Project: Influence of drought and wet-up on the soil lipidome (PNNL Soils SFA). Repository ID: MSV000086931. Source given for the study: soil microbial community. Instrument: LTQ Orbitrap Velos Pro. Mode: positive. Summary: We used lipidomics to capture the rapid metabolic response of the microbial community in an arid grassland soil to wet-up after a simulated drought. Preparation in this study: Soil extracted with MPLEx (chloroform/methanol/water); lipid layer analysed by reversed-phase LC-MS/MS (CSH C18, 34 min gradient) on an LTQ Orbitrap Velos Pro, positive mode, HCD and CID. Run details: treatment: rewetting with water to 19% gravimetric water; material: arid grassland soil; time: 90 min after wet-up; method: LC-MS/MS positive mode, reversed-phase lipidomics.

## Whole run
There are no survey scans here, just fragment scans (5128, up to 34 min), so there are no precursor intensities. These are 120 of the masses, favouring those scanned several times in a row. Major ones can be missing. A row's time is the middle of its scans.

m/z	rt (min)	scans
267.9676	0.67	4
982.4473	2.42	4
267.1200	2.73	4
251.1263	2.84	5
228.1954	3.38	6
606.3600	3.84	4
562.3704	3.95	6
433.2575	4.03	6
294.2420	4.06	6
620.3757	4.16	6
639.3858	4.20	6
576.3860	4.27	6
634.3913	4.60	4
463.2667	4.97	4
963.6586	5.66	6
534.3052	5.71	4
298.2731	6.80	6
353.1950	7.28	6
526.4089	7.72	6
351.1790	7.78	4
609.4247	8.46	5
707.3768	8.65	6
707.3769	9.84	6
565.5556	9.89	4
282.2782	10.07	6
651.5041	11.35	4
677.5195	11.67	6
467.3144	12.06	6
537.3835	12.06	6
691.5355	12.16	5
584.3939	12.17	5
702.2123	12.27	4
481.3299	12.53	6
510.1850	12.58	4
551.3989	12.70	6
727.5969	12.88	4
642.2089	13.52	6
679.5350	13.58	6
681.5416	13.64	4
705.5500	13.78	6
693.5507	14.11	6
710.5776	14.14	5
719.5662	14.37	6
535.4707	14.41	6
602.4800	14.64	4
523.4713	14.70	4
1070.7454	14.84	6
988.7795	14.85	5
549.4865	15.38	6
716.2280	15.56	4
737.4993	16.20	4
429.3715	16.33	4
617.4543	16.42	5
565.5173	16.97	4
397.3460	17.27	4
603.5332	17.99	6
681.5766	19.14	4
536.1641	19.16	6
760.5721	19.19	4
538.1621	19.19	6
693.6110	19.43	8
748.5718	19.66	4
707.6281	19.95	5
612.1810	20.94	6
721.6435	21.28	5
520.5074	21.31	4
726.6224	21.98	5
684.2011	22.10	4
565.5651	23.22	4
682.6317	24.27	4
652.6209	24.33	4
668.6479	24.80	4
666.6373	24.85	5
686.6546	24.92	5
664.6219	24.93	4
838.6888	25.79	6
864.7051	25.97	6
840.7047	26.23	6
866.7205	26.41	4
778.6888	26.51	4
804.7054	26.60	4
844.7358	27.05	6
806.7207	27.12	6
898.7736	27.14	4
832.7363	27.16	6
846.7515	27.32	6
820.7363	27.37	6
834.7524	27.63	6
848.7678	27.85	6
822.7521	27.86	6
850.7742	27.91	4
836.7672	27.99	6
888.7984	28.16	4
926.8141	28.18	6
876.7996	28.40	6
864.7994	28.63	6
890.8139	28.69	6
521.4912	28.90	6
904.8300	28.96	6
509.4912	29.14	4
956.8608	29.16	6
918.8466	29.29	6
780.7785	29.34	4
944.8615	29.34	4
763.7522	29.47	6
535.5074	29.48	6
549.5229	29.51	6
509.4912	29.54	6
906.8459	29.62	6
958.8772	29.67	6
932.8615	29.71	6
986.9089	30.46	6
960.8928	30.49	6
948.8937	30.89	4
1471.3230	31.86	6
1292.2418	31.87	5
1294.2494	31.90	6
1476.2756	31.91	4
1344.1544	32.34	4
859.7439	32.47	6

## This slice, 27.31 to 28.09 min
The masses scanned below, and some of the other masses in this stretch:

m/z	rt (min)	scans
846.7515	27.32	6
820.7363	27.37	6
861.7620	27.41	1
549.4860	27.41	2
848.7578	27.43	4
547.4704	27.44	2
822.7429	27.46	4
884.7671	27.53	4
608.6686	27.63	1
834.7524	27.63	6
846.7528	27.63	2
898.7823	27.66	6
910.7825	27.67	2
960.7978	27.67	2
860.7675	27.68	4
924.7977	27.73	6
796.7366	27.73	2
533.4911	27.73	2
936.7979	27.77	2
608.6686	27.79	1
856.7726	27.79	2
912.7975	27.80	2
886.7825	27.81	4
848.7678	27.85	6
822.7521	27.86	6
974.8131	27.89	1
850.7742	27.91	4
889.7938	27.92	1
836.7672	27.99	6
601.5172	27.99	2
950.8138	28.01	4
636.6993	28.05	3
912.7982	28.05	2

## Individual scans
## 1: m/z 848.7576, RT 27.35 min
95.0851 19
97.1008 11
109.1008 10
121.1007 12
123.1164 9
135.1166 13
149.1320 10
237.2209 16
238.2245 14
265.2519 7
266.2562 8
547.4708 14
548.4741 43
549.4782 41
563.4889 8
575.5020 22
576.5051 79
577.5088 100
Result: Ion formula probably C53H100NO6+. What was isolated is the M+2 isotope of that ion.

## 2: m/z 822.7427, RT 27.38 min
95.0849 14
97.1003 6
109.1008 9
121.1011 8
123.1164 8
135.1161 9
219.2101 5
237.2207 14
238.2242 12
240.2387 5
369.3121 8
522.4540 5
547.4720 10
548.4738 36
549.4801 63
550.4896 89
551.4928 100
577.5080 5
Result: Ion formula probably C51H98NO6+. What was isolated is the M+2 isotope of that ion.

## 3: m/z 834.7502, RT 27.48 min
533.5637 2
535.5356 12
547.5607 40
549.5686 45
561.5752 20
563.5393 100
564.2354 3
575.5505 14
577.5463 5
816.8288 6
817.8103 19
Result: Ion formula probably C52H100NO6+.

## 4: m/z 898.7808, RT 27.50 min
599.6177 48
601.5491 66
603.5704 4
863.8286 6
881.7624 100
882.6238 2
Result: The ion is C57H104NO6+. A better scan would help confirm this.

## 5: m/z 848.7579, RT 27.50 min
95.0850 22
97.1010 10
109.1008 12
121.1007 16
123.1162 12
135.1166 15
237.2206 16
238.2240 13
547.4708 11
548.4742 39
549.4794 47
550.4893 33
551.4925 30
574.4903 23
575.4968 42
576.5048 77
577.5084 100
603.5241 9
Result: Ion formula probably C53H100NO6+. What was isolated is the M+2 isotope of that ion.

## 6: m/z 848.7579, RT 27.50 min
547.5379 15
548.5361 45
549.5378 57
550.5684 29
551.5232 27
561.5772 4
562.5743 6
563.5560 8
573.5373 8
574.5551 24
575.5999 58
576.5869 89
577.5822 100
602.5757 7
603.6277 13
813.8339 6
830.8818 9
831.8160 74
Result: The ion is C53H100NO6+. What was isolated is the M+2 isotope of that ion.

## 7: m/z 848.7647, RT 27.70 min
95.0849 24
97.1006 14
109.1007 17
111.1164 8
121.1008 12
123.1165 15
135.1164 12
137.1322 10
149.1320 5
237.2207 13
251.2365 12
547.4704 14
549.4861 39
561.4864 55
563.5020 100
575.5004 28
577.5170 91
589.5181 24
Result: Level 3: TG 50:2 | C53H98O6 | [M+NH4]+. Sum composition; the individual chains are not resolved.
Assigned peaks:
- 95.0849 = C7H11+
- 97.1006 = C7H13+
- 109.1007 = C8H13+
- 111.1164 = C8H15+
- 121.1008 = C9H13+
- 123.1165 = C9H15+
- 135.1164 = C10H15+
- 137.1322 = C10H17+
- 149.1320 = C11H17+
- 237.2207 = C16H29O+
- 251.2365 = C17H31O+
- 547.4704 = C35H63O4+
- 549.4861 = C35H65O4+
- 561.4864 = C36H65O4+
- 563.5020 = C36H67O4+
- 575.5004 = C37H67O4+
- 577.5170 = C37H69O4+
- 589.5181 = C38H69O4+

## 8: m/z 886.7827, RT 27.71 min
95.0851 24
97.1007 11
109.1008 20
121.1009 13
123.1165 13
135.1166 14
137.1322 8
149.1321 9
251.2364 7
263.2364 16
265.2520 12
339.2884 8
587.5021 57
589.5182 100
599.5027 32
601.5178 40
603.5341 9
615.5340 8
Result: triacylglycerol; TG 53:4; C56H100O6; [M+NH4]+.
Assigned peaks:
- 95.0851 = C7H11+
- 97.1007 = C7H13+
- 109.1008 = C8H13+
- 121.1009 = C9H13+
- 123.1165 = C9H15+
- 135.1166 = C10H15+
- 137.1322 = C10H17+
- 149.1321 = C11H17+
- 251.2364 = C17H31O+
- 263.2364 = C18H31O+
- 265.2520 = C18H33O+
- 339.2884 = C21H39O3+
- 587.5021 = C38H67O4+
- 589.5182 = C38H69O4+
- 599.5027 = C39H67O4+
- 601.5178 = C39H69O4+
- 603.5341 = C39H71O4+
- 615.5340 = C40H71O4+

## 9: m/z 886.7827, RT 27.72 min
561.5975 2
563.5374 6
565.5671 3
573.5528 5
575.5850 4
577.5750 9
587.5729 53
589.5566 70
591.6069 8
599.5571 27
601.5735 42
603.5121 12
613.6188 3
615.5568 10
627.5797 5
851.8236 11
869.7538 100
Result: Ion C56H104NO6+, likely [M+NH4]+ of C56H100O6; structure open. Confidence 1.00.
Assigned peaks:
- 563.5374 = C37H71O3+
- 587.5729 = C40H75O2+
- 589.5566 = C39H73O3+
- 591.6069 = C40H79O2+
- 599.5571 = C37H75O5+
- 601.5735 = C37H77O5+
- 869.7538 = C56H101O6+ (loss of NH3)

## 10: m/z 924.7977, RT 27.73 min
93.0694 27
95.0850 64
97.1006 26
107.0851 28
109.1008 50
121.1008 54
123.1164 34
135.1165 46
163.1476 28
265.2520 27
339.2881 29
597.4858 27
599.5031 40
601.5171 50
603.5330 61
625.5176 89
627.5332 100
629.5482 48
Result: Lipid: TG 56:6 (C59H102O6, [M+NH4]+). Sum composition; the individual chains are not resolved.
Assigned peaks:
- 93.0694 = C7H9+
- 95.0850 = C7H11+
- 97.1006 = C7H13+
- 107.0851 = C8H11+
- 109.1008 = C8H13+
- 121.1008 = C9H13+
- 123.1164 = C9H15+
- 135.1165 = C10H15+
- 163.1476 = C12H19+
- 265.2520 = C18H33O+
- 339.2881 = C21H39O3+
- 597.4858 = C39H65O4+
- 599.5031 = C39H67O4+
- 601.5171 = C39H69O4+
- 603.5330 = C39H71O4+
- 625.5176 = C41H69O4+
- 627.5332 = C41H71O4+
- 629.5482 = C41H73O4+

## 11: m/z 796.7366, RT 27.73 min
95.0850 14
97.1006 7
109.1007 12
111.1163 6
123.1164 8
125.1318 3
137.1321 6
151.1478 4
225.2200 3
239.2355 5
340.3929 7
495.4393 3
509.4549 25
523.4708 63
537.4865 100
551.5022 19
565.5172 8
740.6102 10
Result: Lipid: TG 46:0 (C49H94O6, [M+NH4]+). Only the total of carbons and double bonds is known.
Assigned peaks:
- 95.0850 = C7H11+
- 97.1006 = C7H13+
- 109.1007 = C8H13+
- 111.1163 = C8H15+
- 123.1164 = C9H15+
- 137.1321 = C10H17+
- 239.2355 = C16H31O+
- 340.3929 = C23H50N+
- 509.4549 = C32H61O4+
- 523.4708 = C33H63O4+
- 537.4865 = C34H65O4+
- 551.5022 = C35H67O4+
- 565.5172 = C36H69O4+

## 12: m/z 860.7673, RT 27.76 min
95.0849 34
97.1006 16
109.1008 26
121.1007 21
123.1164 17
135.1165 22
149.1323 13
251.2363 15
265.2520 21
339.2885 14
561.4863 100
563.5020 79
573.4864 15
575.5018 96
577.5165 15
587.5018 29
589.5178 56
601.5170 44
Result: Level 3: TG 51:3 | C54H98O6 | [M+NH4]+.
Assigned peaks:
- 95.0849 = C7H11+
- 97.1006 = C7H13+
- 109.1008 = C8H13+
- 121.1007 = C9H13+
- 123.1164 = C9H15+
- 135.1165 = C10H15+
- 149.1323 = C11H17+
- 251.2363 = C17H31O+
- 265.2520 = C18H33O+
- 339.2885 = C21H39O3+
- 561.4863 = C36H65O4+
- 563.5020 = C36H67O4+
- 573.4864 = C37H65O4+
- 575.5018 = C37H67O4+
- 577.5165 = C37H69O4+
- 587.5018 = C38H67O4+
- 589.5178 = C38H69O4+
- 601.5170 = C39H69O4+

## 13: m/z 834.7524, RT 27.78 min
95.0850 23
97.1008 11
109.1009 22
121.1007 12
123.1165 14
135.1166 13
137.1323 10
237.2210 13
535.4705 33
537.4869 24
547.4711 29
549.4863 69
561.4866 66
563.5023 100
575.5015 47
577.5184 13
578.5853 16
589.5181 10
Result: triacylglycerol; TG 49:2; C52H96O6; [M+NH4]+. Sum composition; the individual chains are not resolved.
Assigned peaks:
- 95.0850 = C7H11+
- 97.1008 = C7H13+
- 109.1009 = C8H13+
- 121.1007 = C9H13+
- 123.1165 = C9H15+
- 135.1166 = C10H15+
- 137.1323 = C10H17+
- 237.2210 = C16H29O+
- 535.4705 = C34H63O4+
- 537.4869 = C34H65O4+
- 547.4711 = C35H63O4+
- 549.4863 = C35H65O4+
- 561.4866 = C36H65O4+
- 563.5023 = C36H67O4+
- 575.5015 = C37H67O4+
- 577.5184 = C37H69O4+
- 578.5853 = C38H76NO2+
- 589.5181 = C38H69O4+

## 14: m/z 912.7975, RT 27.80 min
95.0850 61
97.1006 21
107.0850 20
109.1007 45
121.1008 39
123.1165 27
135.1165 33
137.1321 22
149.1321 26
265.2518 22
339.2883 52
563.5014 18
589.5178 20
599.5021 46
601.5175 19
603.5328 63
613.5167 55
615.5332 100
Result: triacylglycerol; TG 55:5; C58H102O6; [M+NH4]+. Only the total of carbons and double bonds is known.
Assigned peaks:
- 95.0850 = C7H11+
- 97.1006 = C7H13+
- 107.0850 = C8H11+
- 109.1007 = C8H13+
- 121.1008 = C9H13+
- 123.1165 = C9H15+
- 135.1165 = C10H15+
- 137.1321 = C10H17+
- 149.1321 = C11H17+
- 265.2518 = C18H33O+
- 339.2883 = C21H39O3+
- 563.5014 = C36H67O4+
- 589.5178 = C38H69O4+
- 599.5021 = C39H67O4+
- 601.5175 = C39H69O4+
- 603.5328 = C39H71O4+
- 613.5167 = C40H69O4+
- 615.5332 = C40H71O4+

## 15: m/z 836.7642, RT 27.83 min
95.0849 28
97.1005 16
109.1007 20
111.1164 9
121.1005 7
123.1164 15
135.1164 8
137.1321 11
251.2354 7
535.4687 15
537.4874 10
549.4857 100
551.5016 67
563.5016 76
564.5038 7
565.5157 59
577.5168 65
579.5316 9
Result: triacylglycerol; TG 49:1; C52H98O6; [M+NH4]+.
Assigned peaks:
- 95.0849 = C7H11+
- 97.1005 = C7H13+
- 109.1007 = C8H13+
- 111.1164 = C8H15+
- 121.1005 = C9H13+
- 123.1164 = C9H15+
- 135.1164 = C10H15+
- 137.1321 = C10H17+
- 251.2354 = C17H31O+
- 535.4687 = C34H63O4+
- 537.4874 = C34H65O4+
- 549.4857 = C35H65O4+
- 551.5016 = C35H67O4+
- 563.5016 = C36H67O4+
- 565.5157 = C36H69O4+
- 577.5168 = C37H69O4+
- 579.5316 = C37H71O4+

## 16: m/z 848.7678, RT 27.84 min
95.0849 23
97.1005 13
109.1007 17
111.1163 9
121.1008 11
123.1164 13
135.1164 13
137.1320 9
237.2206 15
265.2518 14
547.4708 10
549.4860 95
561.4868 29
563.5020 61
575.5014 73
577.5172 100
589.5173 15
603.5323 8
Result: Level 3: TG 50:2 | C53H98O6 | [M+NH4]+.
Assigned peaks:
- 95.0849 = C7H11+
- 97.1005 = C7H13+
- 109.1007 = C8H13+
- 111.1163 = C8H15+
- 121.1008 = C9H13+
- 123.1164 = C9H15+
- 135.1164 = C10H15+
- 137.1320 = C10H17+
- 237.2206 = C16H29O+
- 265.2518 = C18H33O+
- 547.4708 = C35H63O4+
- 549.4860 = C35H65O4+
- 561.4868 = C36H65O4+
- 563.5020 = C36H67O4+
- 575.5014 = C37H67O4+
- 577.5172 = C37H69O4+
- 589.5173 = C38H69O4+
- 603.5323 = C39H71O4+

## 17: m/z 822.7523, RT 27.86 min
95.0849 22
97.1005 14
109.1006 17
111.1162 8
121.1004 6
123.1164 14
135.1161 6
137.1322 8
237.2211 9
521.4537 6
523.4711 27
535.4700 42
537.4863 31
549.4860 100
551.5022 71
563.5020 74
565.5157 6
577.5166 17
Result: Lipid: TG 48:1 (C51H96O6, [M+NH4]+). Only the total of carbons and double bonds is known.
Assigned peaks:
- 95.0849 = C7H11+
- 97.1005 = C7H13+
- 109.1006 = C8H13+
- 111.1162 = C8H15+
- 121.1004 = C9H13+
- 123.1164 = C9H15+
- 135.1161 = C10H15+
- 137.1322 = C10H17+
- 237.2211 = C16H29O+
- 521.4537 = C33H61O4+
- 523.4711 = C33H63O4+
- 535.4700 = C34H63O4+
- 537.4863 = C34H65O4+
- 549.4860 = C35H65O4+
- 551.5022 = C35H67O4+
- 563.5020 = C36H67O4+
- 565.5157 = C36H69O4+
- 577.5166 = C37H69O4+

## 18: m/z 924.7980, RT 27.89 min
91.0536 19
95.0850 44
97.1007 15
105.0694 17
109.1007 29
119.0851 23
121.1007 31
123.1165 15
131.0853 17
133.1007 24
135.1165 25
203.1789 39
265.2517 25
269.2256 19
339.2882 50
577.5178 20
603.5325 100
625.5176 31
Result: Lipid: TG 56:6 (C59H102O6, [M+NH4]+). Only the total of carbons and double bonds is known.
Assigned peaks:
- 91.0536 = C7H7+
- 95.0850 = C7H11+
- 97.1007 = C7H13+
- 105.0694 = C8H9+
- 109.1007 = C8H13+
- 119.0851 = C9H11+
- 121.1007 = C9H13+
- 123.1165 = C9H15+
- 131.0853 = C10H11+
- 133.1007 = C10H13+
- 135.1165 = C10H15+
- 203.1789 = C15H23+
- 265.2517 = C18H33O+
- 269.2256 = C20H29+
- 339.2882 = C21H39O3+
- 577.5178 = C37H69O4+
- 603.5325 = C39H71O4+
- 625.5176 = C41H69O4+

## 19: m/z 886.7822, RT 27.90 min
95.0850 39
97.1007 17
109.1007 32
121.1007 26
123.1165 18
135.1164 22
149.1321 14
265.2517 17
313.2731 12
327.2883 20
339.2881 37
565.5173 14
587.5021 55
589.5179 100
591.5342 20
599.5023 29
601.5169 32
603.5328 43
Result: Level 3: TG 53:4 | C56H100O6 | [M+NH4]+. Sum composition; the individual chains are not resolved.
Assigned peaks:
- 95.0850 = C7H11+
- 97.1007 = C7H13+
- 109.1007 = C8H13+
- 121.1007 = C9H13+
- 123.1165 = C9H15+
- 135.1164 = C10H15+
- 149.1321 = C11H17+
- 265.2517 = C18H33O+
- 313.2731 = C19H37O3+
- 327.2883 = C20H39O3+
- 339.2881 = C21H39O3+
- 565.5173 = C36H69O4+
- 587.5021 = C38H67O4+
- 589.5179 = C38H69O4+
- 591.5342 = C38H71O4+
- 599.5023 = C39H67O4+
- 601.5169 = C39H69O4+
- 603.5328 = C39H71O4+

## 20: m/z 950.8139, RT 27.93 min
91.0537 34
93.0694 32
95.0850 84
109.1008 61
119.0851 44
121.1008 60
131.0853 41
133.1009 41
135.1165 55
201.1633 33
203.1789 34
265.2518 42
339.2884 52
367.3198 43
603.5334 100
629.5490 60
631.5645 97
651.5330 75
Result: Lipid: TG 58:7 (C61H104O6, [M+NH4]+). Only the total of carbons and double bonds is known.
Assigned peaks:
- 91.0537 = C7H7+
- 93.0694 = C7H9+
- 95.0850 = C7H11+
- 109.1008 = C8H13+
- 119.0851 = C9H11+
- 121.1008 = C9H13+
- 131.0853 = C10H11+
- 133.1009 = C10H13+
- 135.1165 = C10H15+
- 201.1633 = C15H21+
- 203.1789 = C15H23+
- 265.2518 = C18H33O+
- 339.2884 = C21H39O3+
- 367.3198 = C23H43O3+
- 603.5334 = C39H71O4+
- 629.5490 = C41H73O4+
- 631.5645 = C41H75O4+
- 651.5330 = C43H71O4+

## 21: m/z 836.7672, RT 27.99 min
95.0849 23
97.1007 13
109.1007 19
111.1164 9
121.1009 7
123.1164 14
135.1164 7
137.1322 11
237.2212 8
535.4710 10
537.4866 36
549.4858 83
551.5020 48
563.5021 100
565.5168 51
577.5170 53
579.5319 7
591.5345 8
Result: Lipid: TG 49:1 (C52H98O6, [M+NH4]+). Only the total of carbons and double bonds is known.
Assigned peaks:
- 95.0849 = C7H11+
- 97.1007 = C7H13+
- 109.1007 = C8H13+
- 111.1164 = C8H15+
- 121.1009 = C9H13+
- 123.1164 = C9H15+
- 135.1164 = C10H15+
- 137.1322 = C10H17+
- 237.2212 = C16H29O+
- 535.4710 = C34H63O4+
- 537.4866 = C34H65O4+
- 549.4858 = C35H65O4+
- 551.5020 = C35H67O4+
- 563.5021 = C36H67O4+
- 565.5168 = C36H69O4+
- 577.5170 = C37H69O4+
- 579.5319 = C37H71O4+
- 591.5345 = C38H71O4+

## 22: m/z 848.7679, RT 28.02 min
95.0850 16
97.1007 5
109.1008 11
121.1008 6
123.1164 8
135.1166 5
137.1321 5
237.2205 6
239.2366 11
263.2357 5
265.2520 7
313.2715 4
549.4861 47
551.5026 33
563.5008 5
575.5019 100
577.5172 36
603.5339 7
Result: Lipid: TG 50:2 (C53H98O6, [M+NH4]+).
Assigned peaks:
- 95.0850 = C7H11+
- 97.1007 = C7H13+
- 109.1008 = C8H13+
- 121.1008 = C9H13+
- 123.1164 = C9H15+
- 135.1166 = C10H15+
- 137.1321 = C10H17+
- 237.2205 = C16H29O+
- 239.2366 = C16H31O+
- 263.2357 = C18H31O+
- 265.2520 = C18H33O+
- 549.4861 = C35H65O4+
- 551.5026 = C35H67O4+
- 563.5008 = C36H67O4+
- 575.5019 = C37H67O4+
- 577.5172 = C37H69O4+
- 603.5339 = C39H71O4+

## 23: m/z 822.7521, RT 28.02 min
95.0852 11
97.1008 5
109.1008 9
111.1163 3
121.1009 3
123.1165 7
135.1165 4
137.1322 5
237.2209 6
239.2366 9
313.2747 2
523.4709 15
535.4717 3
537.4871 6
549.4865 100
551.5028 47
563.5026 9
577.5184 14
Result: Lipid: TG 48:1 (C51H96O6, [M+NH4]+). Sum composition; the individual chains are not resolved.
Assigned peaks:
- 95.0852 = C7H11+
- 97.1008 = C7H13+
- 109.1008 = C8H13+
- 123.1165 = C9H15+
- 135.1165 = C10H15+
- 137.1322 = C10H17+
- 237.2209 = C16H29O+
- 239.2366 = C16H31O+
- 523.4709 = C33H63O4+
- 537.4871 = C34H65O4+
- 549.4865 = C35H65O4+
- 551.5028 = C35H67O4+
- 563.5026 = C36H67O4+
- 577.5184 = C37H69O4+

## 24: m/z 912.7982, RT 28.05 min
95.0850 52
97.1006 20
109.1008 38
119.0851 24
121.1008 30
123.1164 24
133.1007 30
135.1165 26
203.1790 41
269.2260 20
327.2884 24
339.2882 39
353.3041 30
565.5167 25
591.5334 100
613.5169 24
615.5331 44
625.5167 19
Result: [M+NH4]+ of TG 55:5, C58H102O6 (rule-based lipid annotation). Sum composition; the individual chains are not resolved.
Assigned peaks:
- 95.0850 = C7H11+
- 97.1006 = C7H13+
- 109.1008 = C8H13+
- 119.0851 = C9H11+
- 121.1008 = C9H13+
- 123.1164 = C9H15+
- 133.1007 = C10H13+
- 135.1165 = C10H15+
- 203.1790 = C15H23+
- 269.2260 = C20H29+
- 327.2884 = C20H39O3+
- 339.2882 = C21H39O3+
- 353.3041 = C22H41O3+
- 565.5167 = C36H69O4+
- 591.5334 = C38H71O4+
- 613.5169 = C40H69O4+
- 615.5331 = C40H71O4+
- 625.5167 = C41H69O4+

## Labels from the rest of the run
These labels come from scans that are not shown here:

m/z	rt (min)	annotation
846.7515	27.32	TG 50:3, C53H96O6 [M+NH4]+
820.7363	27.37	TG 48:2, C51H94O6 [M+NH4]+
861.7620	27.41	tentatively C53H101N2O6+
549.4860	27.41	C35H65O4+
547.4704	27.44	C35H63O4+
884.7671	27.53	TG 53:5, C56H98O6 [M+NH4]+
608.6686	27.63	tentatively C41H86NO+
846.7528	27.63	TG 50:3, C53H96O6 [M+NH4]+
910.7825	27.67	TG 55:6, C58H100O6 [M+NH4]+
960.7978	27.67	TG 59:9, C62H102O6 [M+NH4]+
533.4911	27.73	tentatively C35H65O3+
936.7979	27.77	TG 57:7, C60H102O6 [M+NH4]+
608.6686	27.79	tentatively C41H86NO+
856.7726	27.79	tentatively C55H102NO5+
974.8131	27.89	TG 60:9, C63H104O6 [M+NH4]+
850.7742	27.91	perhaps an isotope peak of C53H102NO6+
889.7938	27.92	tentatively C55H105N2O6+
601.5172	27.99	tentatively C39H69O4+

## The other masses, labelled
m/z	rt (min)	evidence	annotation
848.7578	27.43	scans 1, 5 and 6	perhaps an isotope peak of C53H100NO6+
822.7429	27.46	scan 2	perhaps an isotope peak of C51H98NO6+
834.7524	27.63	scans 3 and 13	TG 49:2, C52H96O6 [M+NH4]+
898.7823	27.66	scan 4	probably C57H104NO6+
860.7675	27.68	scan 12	TG 51:3, C54H98O6 [M+NH4]+
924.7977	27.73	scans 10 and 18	TG 56:6, C59H102O6 [M+NH4]+
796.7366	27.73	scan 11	TG 46:0, C49H94O6 [M+NH4]+
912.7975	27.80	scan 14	TG 55:5, C58H102O6 [M+NH4]+
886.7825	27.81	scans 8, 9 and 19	TG 53:4, C56H100O6 [M+NH4]+
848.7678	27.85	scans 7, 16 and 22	TG 50:2, C53H98O6 [M+NH4]+
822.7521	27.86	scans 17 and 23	TG 48:1, C51H96O6 [M+NH4]+
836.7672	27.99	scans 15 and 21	TG 49:1, C52H98O6 [M+NH4]+
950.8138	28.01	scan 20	TG 58:7, C61H104O6 [M+NH4]+
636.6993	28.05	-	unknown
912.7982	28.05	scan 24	TG 55:5, C58H102O6 [M+NH4]+